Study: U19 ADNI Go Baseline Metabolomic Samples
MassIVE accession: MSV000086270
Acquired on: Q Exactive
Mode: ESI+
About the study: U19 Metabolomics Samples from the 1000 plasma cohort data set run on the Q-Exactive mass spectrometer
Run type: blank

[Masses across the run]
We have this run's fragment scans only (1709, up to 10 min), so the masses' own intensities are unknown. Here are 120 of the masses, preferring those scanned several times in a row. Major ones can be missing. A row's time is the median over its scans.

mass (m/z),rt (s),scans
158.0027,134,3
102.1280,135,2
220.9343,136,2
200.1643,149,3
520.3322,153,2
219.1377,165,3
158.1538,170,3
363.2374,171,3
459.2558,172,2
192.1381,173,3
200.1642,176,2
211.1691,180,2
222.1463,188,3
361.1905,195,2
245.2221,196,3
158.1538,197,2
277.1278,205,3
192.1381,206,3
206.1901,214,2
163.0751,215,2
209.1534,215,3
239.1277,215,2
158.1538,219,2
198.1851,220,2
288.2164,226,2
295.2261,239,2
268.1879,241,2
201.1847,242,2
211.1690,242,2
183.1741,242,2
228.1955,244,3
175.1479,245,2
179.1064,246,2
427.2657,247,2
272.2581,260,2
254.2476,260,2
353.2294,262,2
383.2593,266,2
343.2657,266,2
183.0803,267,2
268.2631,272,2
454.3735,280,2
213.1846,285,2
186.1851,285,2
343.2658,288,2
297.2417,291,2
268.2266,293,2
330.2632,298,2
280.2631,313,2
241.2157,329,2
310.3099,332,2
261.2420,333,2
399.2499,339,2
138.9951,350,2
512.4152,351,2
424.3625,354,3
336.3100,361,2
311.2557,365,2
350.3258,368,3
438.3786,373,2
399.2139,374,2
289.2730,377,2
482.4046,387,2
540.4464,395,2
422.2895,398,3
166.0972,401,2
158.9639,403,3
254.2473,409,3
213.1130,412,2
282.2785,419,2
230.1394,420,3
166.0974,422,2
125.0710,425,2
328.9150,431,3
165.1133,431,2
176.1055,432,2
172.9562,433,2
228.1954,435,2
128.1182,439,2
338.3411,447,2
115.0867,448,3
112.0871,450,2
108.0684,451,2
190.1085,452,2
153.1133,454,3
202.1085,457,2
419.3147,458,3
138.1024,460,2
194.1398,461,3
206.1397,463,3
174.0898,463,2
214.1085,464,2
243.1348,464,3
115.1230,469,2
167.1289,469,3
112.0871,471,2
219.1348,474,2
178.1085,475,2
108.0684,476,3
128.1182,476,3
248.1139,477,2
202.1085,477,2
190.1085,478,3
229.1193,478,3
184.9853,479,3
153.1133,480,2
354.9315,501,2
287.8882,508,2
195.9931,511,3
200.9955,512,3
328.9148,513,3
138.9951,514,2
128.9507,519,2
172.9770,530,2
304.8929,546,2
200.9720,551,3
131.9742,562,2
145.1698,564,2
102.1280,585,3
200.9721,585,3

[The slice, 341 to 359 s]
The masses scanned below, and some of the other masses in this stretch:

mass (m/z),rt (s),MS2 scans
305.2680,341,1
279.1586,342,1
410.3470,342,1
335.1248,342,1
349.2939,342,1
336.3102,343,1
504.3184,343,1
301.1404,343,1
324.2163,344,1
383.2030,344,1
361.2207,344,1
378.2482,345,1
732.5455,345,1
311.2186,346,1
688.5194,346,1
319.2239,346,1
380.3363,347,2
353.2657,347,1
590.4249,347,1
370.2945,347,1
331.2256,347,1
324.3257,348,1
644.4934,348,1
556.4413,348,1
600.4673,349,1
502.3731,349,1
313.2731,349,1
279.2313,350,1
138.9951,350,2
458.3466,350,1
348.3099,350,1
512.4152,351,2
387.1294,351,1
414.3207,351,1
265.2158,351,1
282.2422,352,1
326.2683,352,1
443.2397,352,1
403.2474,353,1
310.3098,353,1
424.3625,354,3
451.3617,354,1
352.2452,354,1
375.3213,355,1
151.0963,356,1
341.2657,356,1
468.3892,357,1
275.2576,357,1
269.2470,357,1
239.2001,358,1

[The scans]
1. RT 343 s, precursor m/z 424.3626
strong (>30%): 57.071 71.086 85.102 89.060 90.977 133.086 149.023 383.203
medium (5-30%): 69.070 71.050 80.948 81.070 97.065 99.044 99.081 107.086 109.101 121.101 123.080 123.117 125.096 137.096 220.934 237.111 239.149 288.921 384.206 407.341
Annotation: Best ion formula, uncertain: C22H50NO6+.
Peak assignments: 57.071 = C4H9+; 69.070 = C5H9+; 71.050 = C4H7O+; 71.086 = C5H11+; 81.070 = C6H9+; 85.102 = C6H13+; 97.065 = C6H9O+; 99.044 = C5H7O2+; 99.081 = C6H11O+; 107.086 = C8H11+; 109.101 = C8H13+; 121.101 = C9H13+; 123.080 = C8H11O+; 123.117 = C9H15+; 125.096 = C8H13O+; 137.096 = C9H13O+; 239.149 = C10H23O6+

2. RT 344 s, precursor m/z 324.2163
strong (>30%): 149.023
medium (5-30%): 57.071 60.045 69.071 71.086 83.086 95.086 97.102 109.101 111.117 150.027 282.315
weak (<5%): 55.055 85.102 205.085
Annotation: Ion C18H30NO4+, likely [M+NH4]+ of C18H26O4; structure open. Likely class: Benzene and substituted derivatives. This scan alone may not settle the call.
Peak assignments: 55.055 = C4H7+; 57.071 = C4H9+; 69.071 = C5H9+; 71.086 = C5H11+; 83.086 = C6H11+; 85.102 = C6H13+; 95.086 = C7H11+; 97.102 = C7H13+; 109.101 = C8H13+; 111.117 = C8H15+; 149.023 = C8H5O3+
Candidates for C18H26O4 [M+NH4]+, with the chance of each: 13% Dipentyl phthalate, CCCCCOC(=O)c1ccccc1C(=O)OCCCCC; 3% Monoisodecyl phthalate, CC(C)CCCCCCCOC(=O)c1ccccc1C(=O)O; 84% something else

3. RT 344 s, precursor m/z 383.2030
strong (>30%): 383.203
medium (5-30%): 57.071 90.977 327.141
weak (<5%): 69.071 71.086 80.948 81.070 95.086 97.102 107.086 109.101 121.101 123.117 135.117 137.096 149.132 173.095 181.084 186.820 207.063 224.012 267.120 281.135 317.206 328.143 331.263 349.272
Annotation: Best ion formula, uncertain: C18H32NaO7+.
Peak assignments: 57.071 = C4H9+; 69.071 = C5H9+; 71.086 = C5H11+; 81.070 = C6H9+; 95.086 = C7H11+; 97.102 = C7H13+; 107.086 = C8H11+; 109.101 = C8H13+; 121.101 = C9H13+; 123.117 = C9H15+; 135.117 = C10H15+; 137.096 = C9H13O+; 149.132 = C11H17+; 173.095 = C12H13O+; 181.084 = C8H14NaO3+; 207.063 = C9H12NaO4+; 267.120 = C12H20NaO5+; 383.203 = C18H32NaO7+ (precursor)

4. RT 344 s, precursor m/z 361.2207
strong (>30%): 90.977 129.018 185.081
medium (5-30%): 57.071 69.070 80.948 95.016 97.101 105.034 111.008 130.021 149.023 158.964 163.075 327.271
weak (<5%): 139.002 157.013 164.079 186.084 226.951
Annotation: Tentatively Tributyl citrate, CCCCOC(=O)CC(O)(CC(=O)OCCCC)C(=O)OCCCC (C18H32O7, [M+H]+).
Peak assignments: 57.071 = C4H9+; 69.070 = C5H9+; 97.101 = C7H13+; 105.034 = C7H5O+; 111.008 = C5H3O3+; 129.018 = C5H5O4+; 149.023 = C8H5O3+; 157.013 = C6H5O5+; 163.075 = C10H11O2+; 185.081 = C9H13O4+
Candidates for C18H32O7 [M+H]+, with the chance of each: 56% Tributyl citrate, CCCCOC(=O)CC(O)(CC(=O)OCCCC)C(=O)OCCCC; 12% dibutyl 2-(1-butylperoxyethenyl)-2-hydroxybutanedioate, C=C(OOCCCC)C(O)(CC(=O)OCCCC)C(=O)OCCCC; 4% tris(2-methylpropyl) 2-hydroxypropane-1,2,3-tricarboxylate, CC(C)COC(=O)CC(O)(CC(=O)OCC(C)C)C(=O)OCC(C)C; 4% CCCCOC(=O)CC(O)(CC(=O)OCC(C)C)C(=O)OCC(C)C; 24% something else

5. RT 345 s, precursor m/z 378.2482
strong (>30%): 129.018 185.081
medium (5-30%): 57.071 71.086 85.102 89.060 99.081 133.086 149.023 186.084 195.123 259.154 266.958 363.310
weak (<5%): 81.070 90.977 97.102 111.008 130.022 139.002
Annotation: Elutes with scan 4, and the two masses fit one molecule, C18H32O7, as [M+H]+ there and [M+NH4]+ here. Going by this scan only: Small ions: 149.023 C8H5O3+, 133.086 C6H13O3+, 129.018 C5H5O4+, 99.081 C6H11O+, 89.060 C4H9O2+, 85.102 C6H13+. Commonly read as 149.023 (phthalate), though other structures fit. No confident formula. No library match.

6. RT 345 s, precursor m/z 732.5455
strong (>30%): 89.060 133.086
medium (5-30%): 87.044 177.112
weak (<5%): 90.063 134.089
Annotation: Tentatively CCCCCCCCCCCCOCCOCCOCCOCCOCCOCCOCCOCCOCCOCCOCCOCCO or a related isomer (C36H74O13, [M+NH4]+).
Peak assignments: 87.044 = C4H7O2+; 89.060 = C4H9O2+; 133.086 = C6H13O3+; 177.112 = C8H17O4+

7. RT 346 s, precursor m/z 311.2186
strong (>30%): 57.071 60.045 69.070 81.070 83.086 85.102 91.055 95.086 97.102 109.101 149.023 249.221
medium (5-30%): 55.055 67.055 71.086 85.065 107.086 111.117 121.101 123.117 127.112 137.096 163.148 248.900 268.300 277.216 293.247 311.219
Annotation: Small ions: 127.112 C8H15O+, 111.117 C8H15+, 109.101 C8H13+, 107.086 C8H11+, 97.102 C7H13+, 95.086 C7H11+, 91.055 C7H7+, 85.102 C6H13+, 85.065 C5H9O+, 83.086 C6H11+, 81.070 C6H9+, 71.086 C5H11+, 69.070 C5H9+. Commonly read as 91.055 (benzyl or tropylium), though other structures fit. No confident formula. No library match.

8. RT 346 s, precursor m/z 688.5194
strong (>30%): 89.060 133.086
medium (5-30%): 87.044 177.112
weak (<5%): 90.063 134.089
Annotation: Ion C34H74NO12+, likely [M+NH4]+ of C34H70O12; structure open.
Peak assignments: 87.044 = C4H7O2+; 89.060 = C4H9O2+; 133.086 = C6H13O3+; 177.112 = C8H17O4+
Candidates for C34H70O12 [M+NH4]+, with the chance of each: 36% CCCCCCCCCCCCOCCOCCOCCOCCOCCOCCOCCOCCOCCOCCOCCO; 4% CCCCCCCCCCC(C)OCCOCCOCCOCCOCCOCCOCCOCCOCCOCCOCCO (in silico); 60% something else

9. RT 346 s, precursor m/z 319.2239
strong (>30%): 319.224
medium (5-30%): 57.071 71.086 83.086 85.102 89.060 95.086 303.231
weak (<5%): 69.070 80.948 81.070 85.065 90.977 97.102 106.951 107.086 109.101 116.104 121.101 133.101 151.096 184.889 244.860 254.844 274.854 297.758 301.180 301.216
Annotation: Best ion formula, uncertain: C18H32NaO3+.
Peak assignments: 57.071 = C4H9+; 69.070 = C5H9+; 71.086 = C5H11+; 81.070 = C6H9+; 83.086 = C6H11+; 85.065 = C5H9O+; 85.102 = C6H13+; 95.086 = C7H11+; 97.102 = C7H13+; 107.086 = C8H11+; 109.101 = C8H13+; 121.101 = C9H13+; 133.101 = C10H13+; 319.224 = C18H32NaO3+ (precursor)

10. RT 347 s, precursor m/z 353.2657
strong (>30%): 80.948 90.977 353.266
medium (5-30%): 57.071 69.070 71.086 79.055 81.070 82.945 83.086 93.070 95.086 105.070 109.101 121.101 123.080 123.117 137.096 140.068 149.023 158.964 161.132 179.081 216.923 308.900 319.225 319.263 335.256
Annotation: Ion formula C19H38NaO4+; adduct and structure open. Another ion of the same compound would help confirm this.

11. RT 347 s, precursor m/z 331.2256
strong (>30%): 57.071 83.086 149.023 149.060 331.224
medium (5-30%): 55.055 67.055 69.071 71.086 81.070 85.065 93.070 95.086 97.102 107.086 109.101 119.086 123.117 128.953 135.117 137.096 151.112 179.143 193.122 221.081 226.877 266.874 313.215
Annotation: Precursor loses H2O to 313.215. Small ions: 151.112 C10H15O+, 149.023 C8H5O3+, 137.096 C9H13O+, 135.117 C10H15+, 123.117 C9H15+, 119.086 C9H11+, 109.101 C8H13+, 107.086 C8H11+, 97.102 C7H13+, 95.086 C7H11+, 93.070 C7H9+, 85.065 C5H9O+, 83.086 C6H11+, 81.070 C6H9+, 71.086 C5H11+. Commonly read as 149.023 (phthalate), though other structures fit. No confident formula. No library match.

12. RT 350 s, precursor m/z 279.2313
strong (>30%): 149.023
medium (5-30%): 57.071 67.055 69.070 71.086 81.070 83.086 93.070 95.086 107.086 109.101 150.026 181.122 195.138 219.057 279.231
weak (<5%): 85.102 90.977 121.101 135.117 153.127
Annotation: Ion formula C18H31O2+; adduct and structure open. Much of the strong signal is not assigned to this ion.

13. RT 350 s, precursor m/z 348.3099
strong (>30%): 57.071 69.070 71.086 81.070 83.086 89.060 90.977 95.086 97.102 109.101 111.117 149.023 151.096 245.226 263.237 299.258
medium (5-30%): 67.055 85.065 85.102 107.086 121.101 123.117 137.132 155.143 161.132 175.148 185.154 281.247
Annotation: Ion C19H42NO4+, likely [M+NH4]+ of C19H38O4; structure open. Likely class: Fatty Acyls.
Peak assignments: 57.071 = C4H9+; 67.055 = C5H7+; 69.070 = C5H9+; 71.086 = C5H11+; 81.070 = C6H9+; 83.086 = C6H11+; 85.065 = C5H9O+; 85.102 = C6H13+; 95.086 = C7H11+; 97.102 = C7H13+; 107.086 = C8H11+; 109.101 = C8H13+; 111.117 = C8H15+; 121.101 = C9H13+; 123.117 = C9H15+; 137.132 = C10H17+; 151.096 = C6H15O4+; 155.143 = C10H19O+; 161.132 = C12H17+; 175.148 = C13H19+; 185.154 = C11H21O2+; 245.226 = C18H29+; 263.237 = C18H31O+; 281.247 = C18H33O2+; 299.258 = C18H35O3+
Candidates for C19H38O4 [M+NH4]+, with the chance of each: 5% 10-hydroxy-9-methoxyoctadecanoic acid, CCCCCCCCC(O)C(CCCCCCCC(=O)O)OC; 5% 9-hydroxy-10-methoxyoctadecanoic acid, CCCCCCCCC(OC)C(O)CCCCCCCC(=O)O; 90% something else

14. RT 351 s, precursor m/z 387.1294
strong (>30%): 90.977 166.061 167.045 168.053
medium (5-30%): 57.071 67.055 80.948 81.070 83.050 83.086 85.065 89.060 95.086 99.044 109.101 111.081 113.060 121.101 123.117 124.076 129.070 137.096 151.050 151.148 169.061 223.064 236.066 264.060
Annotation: Tentatively COc1ccc(N=NC(C(C)=O)C(=O)Nc2ccccc2OC)c([N+](=O)[O-])c1 or a related isomer (C18H18N4O6, [M+H]+). This scan alone may not settle the call.
Peak assignments: 57.071 = C4H9+; 67.055 = C5H7+; 81.070 = C6H9+; 83.050 = C5H7O+; 83.086 = C6H11+; 85.065 = C5H9O+; 89.060 = C4H9O2+; 95.086 = C7H11+; 99.044 = C5H7O2+; 109.101 = C8H13+; 111.081 = C7H11O+; 113.060 = C6H9O2+; 121.101 = C9H13+; 124.076 = C7H10NO+; 129.070 = C10H9+; 137.096 = C9H13O+; 151.050 = C7H7N2O2+; 166.061 = C7H8N3O2+; 167.045 = C7H7N2O3+; 168.053 = C7H8N2O3+•; 169.061 = C7H9N2O3+; 236.066 = C10H10N3O4+
Candidates for C18H18N4O6 [M+H]+, with the chance of each: 30% COc1ccc(N=NC(C(C)=O)C(=O)Nc2ccccc2OC)c([N+](=O)[O-])c1; 21% COc1cc([N+](=O)[O-])ccc1N=NC(C(C)=O)C(=O)Nc1ccccc1OC; 49% something else

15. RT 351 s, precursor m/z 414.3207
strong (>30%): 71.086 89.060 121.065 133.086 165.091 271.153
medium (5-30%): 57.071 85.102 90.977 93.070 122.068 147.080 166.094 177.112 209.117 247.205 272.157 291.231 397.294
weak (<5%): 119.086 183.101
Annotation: Tentatively nonoxynol 4, CCCCCCCCCc1ccc(OCCOCCOCCOCCO)cc1 or a related isomer (C23H40O5, [M+NH4]+).
Peak assignments: 57.071 = C4H9+; 71.086 = C5H11+; 85.102 = C6H13+; 93.070 = C7H9+; 119.086 = C9H11+; 121.065 = C8H9O+; 147.080 = C10H11O+; 165.091 = C10H13O2+; 183.101 = C10H15O3+; 209.117 = C12H17O3+; 271.153 = C14H23O5+

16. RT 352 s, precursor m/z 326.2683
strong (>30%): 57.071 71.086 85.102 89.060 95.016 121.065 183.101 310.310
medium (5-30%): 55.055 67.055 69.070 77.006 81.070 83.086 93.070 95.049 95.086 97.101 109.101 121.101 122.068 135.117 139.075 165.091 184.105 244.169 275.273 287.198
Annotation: Ion C19H36NO3+, likely [M+NH4]+ of C19H32O3; structure open.
Peak assignments: 55.055 = C4H7+; 57.071 = C4H9+; 67.055 = C5H7+; 69.070 = C5H9+; 71.086 = C5H11+; 81.070 = C6H9+; 83.086 = C6H11+; 85.102 = C6H13+; 93.070 = C7H9+; 95.049 = C6H7O+; 95.086 = C7H11+; 97.101 = C7H13+; 109.101 = C8H13+; 121.065 = C8H9O+; 121.101 = C9H13+; 135.117 = C10H15+; 139.075 = C8H11O2+; 165.091 = C10H13O2+; 183.101 = C10H15O3+

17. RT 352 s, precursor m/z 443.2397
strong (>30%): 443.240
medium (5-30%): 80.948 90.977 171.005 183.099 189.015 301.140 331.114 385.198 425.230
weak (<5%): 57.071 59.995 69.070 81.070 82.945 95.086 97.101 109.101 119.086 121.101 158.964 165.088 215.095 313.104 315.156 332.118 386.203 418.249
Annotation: Ion C24H36NaO6+, likely [M+Na]+ of C24H36O6; structure open.

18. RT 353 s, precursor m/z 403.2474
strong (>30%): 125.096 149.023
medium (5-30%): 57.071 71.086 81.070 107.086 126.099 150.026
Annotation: Ion C24H35O5+, likely [M+H]+ of C24H34O5; structure open. Likely class: Benzene and substituted derivatives.
Peak assignments: 57.071 = C4H9+; 71.086 = C5H11+; 81.070 = C6H9+; 107.086 = C8H11+; 125.096 = C8H13O+; 149.023 = C8H5O3+

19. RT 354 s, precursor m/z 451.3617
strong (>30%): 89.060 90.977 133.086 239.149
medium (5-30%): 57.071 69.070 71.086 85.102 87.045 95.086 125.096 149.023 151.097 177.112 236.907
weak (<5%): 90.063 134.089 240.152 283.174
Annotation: Ion C24H51O7+, likely [M+H]+ of C24H50O7; structure open.
Peak assignments: 57.071 = C4H9+; 69.070 = C5H9+; 71.086 = C5H11+; 85.102 = C6H13+; 87.045 = C4H7O2+; 95.086 = C7H11+; 125.096 = C8H13O+; 151.097 = C6H15O4+; 239.149 = C10H23O6+
Candidates for C24H50O7 [M+H]+, with the chance of each: 13% Hexaethylene glycol monododecyl ether, CCCCCCCCCCCCOCCOCCOCCOCCOCCOCCO; 87% something else

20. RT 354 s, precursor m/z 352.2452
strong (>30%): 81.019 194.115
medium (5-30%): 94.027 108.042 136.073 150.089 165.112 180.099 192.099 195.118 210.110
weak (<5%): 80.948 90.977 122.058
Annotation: Ion C18H35NNaO4+, likely [M+Na]+ of C18H35NO4; structure open.
Peak assignments: 94.027 = C3H5NNaO+; 108.042 = C4H7NNaO+; 122.058 = C5H9NNaO+; 136.073 = C6H11NNaO+; 150.089 = C7H13NNaO+; 165.112 = C7H17O4+; 180.099 = C8H15NNaO2+; 192.099 = C9H15NNaO2+; 194.115 = C9H17NNaO2+; 210.110 = C9H17NNaO3+
Candidates for C18H35NO4 [M+Na]+, with the chance of each: 19% CCCCCCCCC1OOC(CCCCCCCC(N)=O)O1 (in silico); 81% something else

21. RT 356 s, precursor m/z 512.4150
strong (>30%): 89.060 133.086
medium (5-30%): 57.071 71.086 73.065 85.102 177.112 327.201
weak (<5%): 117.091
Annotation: Tentatively Dodecylheptaglycol, CCCCCCCCCCCCOCCOCCOCCOCCOCCOCCOCCO or a related isomer (C26H54O8, [M+NH4]+). Likely class: Organooxygen compounds.
Peak assignments: 57.071 = C4H9+; 71.086 = C5H11+; 73.065 = C4H9O+; 85.102 = C6H13+; 89.060 = C4H9O2+; 117.091 = C6H13O2+; 133.086 = C6H13O3+; 177.112 = C8H17O4+

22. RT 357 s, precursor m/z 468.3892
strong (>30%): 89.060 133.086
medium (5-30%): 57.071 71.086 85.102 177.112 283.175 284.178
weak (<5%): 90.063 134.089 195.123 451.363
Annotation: Appears at about the same time as scan 19, and the two masses fit one molecule, C24H50O7, as [M+H]+ there and [M+NH4]+ here. Tentatively Hexaethylene glycol monododecyl ether, CCCCCCCCCCCCOCCOCCOCCOCCOCCOCCO or a related isomer (C24H50O7, [M+NH4]+). Likely class: Organooxygen compounds.
Peak assignments: 57.071 = C4H9+; 71.086 = C5H11+; 85.102 = C6H13+; 195.123 = C8H19O5+; 283.175 = C12H27O7+; 451.363 = C24H51O7+ (loss of NH3)

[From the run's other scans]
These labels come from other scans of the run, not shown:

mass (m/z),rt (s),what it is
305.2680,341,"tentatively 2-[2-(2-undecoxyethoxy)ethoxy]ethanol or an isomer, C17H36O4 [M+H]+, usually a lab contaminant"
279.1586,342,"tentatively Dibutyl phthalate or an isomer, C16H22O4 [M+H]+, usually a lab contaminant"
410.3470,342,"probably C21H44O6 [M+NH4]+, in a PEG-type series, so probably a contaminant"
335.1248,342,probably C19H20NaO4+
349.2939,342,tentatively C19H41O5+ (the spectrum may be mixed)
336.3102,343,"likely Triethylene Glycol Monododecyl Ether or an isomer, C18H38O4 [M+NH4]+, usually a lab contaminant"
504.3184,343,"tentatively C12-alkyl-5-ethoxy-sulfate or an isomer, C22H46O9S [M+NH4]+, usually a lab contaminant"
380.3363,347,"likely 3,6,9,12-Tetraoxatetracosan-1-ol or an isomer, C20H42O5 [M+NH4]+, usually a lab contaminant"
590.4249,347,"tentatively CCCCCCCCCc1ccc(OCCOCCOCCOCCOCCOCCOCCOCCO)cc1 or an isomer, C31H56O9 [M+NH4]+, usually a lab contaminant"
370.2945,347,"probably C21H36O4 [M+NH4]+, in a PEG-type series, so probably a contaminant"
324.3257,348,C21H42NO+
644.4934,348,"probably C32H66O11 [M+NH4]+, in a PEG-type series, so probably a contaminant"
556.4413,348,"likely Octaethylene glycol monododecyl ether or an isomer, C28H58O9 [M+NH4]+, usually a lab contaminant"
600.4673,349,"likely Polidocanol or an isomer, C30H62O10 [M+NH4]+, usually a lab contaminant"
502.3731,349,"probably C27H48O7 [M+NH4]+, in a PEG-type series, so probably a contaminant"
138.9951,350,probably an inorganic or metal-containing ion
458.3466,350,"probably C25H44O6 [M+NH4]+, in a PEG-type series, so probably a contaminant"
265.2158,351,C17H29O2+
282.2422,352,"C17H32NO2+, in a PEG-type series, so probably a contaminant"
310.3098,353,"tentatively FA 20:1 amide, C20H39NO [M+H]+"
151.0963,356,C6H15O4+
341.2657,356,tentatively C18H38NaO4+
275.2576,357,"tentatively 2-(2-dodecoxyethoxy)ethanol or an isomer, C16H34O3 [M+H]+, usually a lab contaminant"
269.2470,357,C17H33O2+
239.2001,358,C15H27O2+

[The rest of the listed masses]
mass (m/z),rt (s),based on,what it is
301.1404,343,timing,"probably [M+Na]+ of the molecule that gives 279.1586 (tentatively Dibutyl phthalate or an isomer), usually a lab contaminant"
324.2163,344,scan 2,probably C18H26O4 [M+NH4]+
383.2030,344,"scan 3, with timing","probably [M+Na]+ of the molecule that gives 361.2207 (tentatively Tributyl citrate), usually a lab contaminant"
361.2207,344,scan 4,"tentatively Tributyl citrate, C18H32O7 [M+H]+, usually a lab contaminant"
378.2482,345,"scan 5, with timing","probably [M+NH4]+ of the molecule that gives 361.2207 (tentatively Tributyl citrate), usually a lab contaminant"
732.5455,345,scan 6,"tentatively CCCCCCCCCCCCOCCOCCOCCOCCOCCOCCOCCOCCOCCOCCOCCOCCO or an isomer, C36H74O13 [M+NH4]+, usually a lab contaminant"
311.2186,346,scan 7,unassigned
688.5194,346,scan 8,"probably C34H70O12 [M+NH4]+, in a PEG-type series, so probably a contaminant"
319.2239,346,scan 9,tentatively C18H32NaO3+
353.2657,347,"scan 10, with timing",probably [M+Na]+ of the molecule that gives 348.3099 (C19H38O4)
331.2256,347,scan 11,unassigned
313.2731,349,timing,probably [M+H-H2O]+ of the molecule that gives 348.3099 (C19H38O4)
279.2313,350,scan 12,probably C18H31O2+ (the spectrum may be mixed)
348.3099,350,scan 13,probably C19H38O4 [M+NH4]+
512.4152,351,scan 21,"tentatively Dodecylheptaglycol or an isomer, C26H54O8 [M+NH4]+, usually a lab contaminant"
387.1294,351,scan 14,"tentatively COc1ccc(N=NC(C(C)=O)C(=O)Nc2ccccc2OC)c([N+](=O)[O-])c1 or an isomer, C18H18N4O6 [M+H]+, usually a lab contaminant"
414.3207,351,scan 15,"tentatively nonoxynol 4 or an isomer, C23H40O5 [M+NH4]+, usually a lab contaminant"
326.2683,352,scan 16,"probably C19H32O3 [M+NH4]+, in a PEG-type series, so probably a contaminant"
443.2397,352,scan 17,probably C24H36O6 [M+Na]+
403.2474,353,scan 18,probably C24H34O5 [M+H]+
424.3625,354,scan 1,"tentatively C22H50NO6+, in a PEG-type series, so probably a contaminant"
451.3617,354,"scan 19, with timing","probably [M+H]+ of the molecule that gives 468.3892 (tentatively Hexaethylene glycol monododecyl ether or an isomer), usually a lab contaminant"
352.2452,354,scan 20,probably C18H35NO4 [M+Na]+
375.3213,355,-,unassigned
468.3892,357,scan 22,"tentatively Hexaethylene glycol monododecyl ether or an isomer, C24H50O7 [M+NH4]+, usually a lab contaminant"

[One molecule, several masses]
- At 342 s, 2 masses probably come from one molecule, tentatively Dibutyl phthalate or an isomer (C16H22O4), usually a lab contaminant: 279.1586 [M+H]+ and 301.1404 [M+Na]+.
- At 344 s, 3 masses probably come from one molecule, tentatively Tributyl citrate (C18H32O7), usually a lab contaminant: 361.2207 [M+H]+, 383.2030 [M+Na]+ and 378.2482 [M+NH4]+.
- At 350 s, 3 masses probably come from one molecule, C19H38O4: 348.3099 [M+NH4]+, 353.2657 [M+Na]+ and 313.2731 [M+H-H2O]+.
- At 357 s, 2 masses probably come from one molecule, tentatively Hexaethylene glycol monododecyl ether or an isomer (C24H50O7), usually a lab contaminant: 468.3892 [M+NH4]+ and 451.3617 [M+H]+.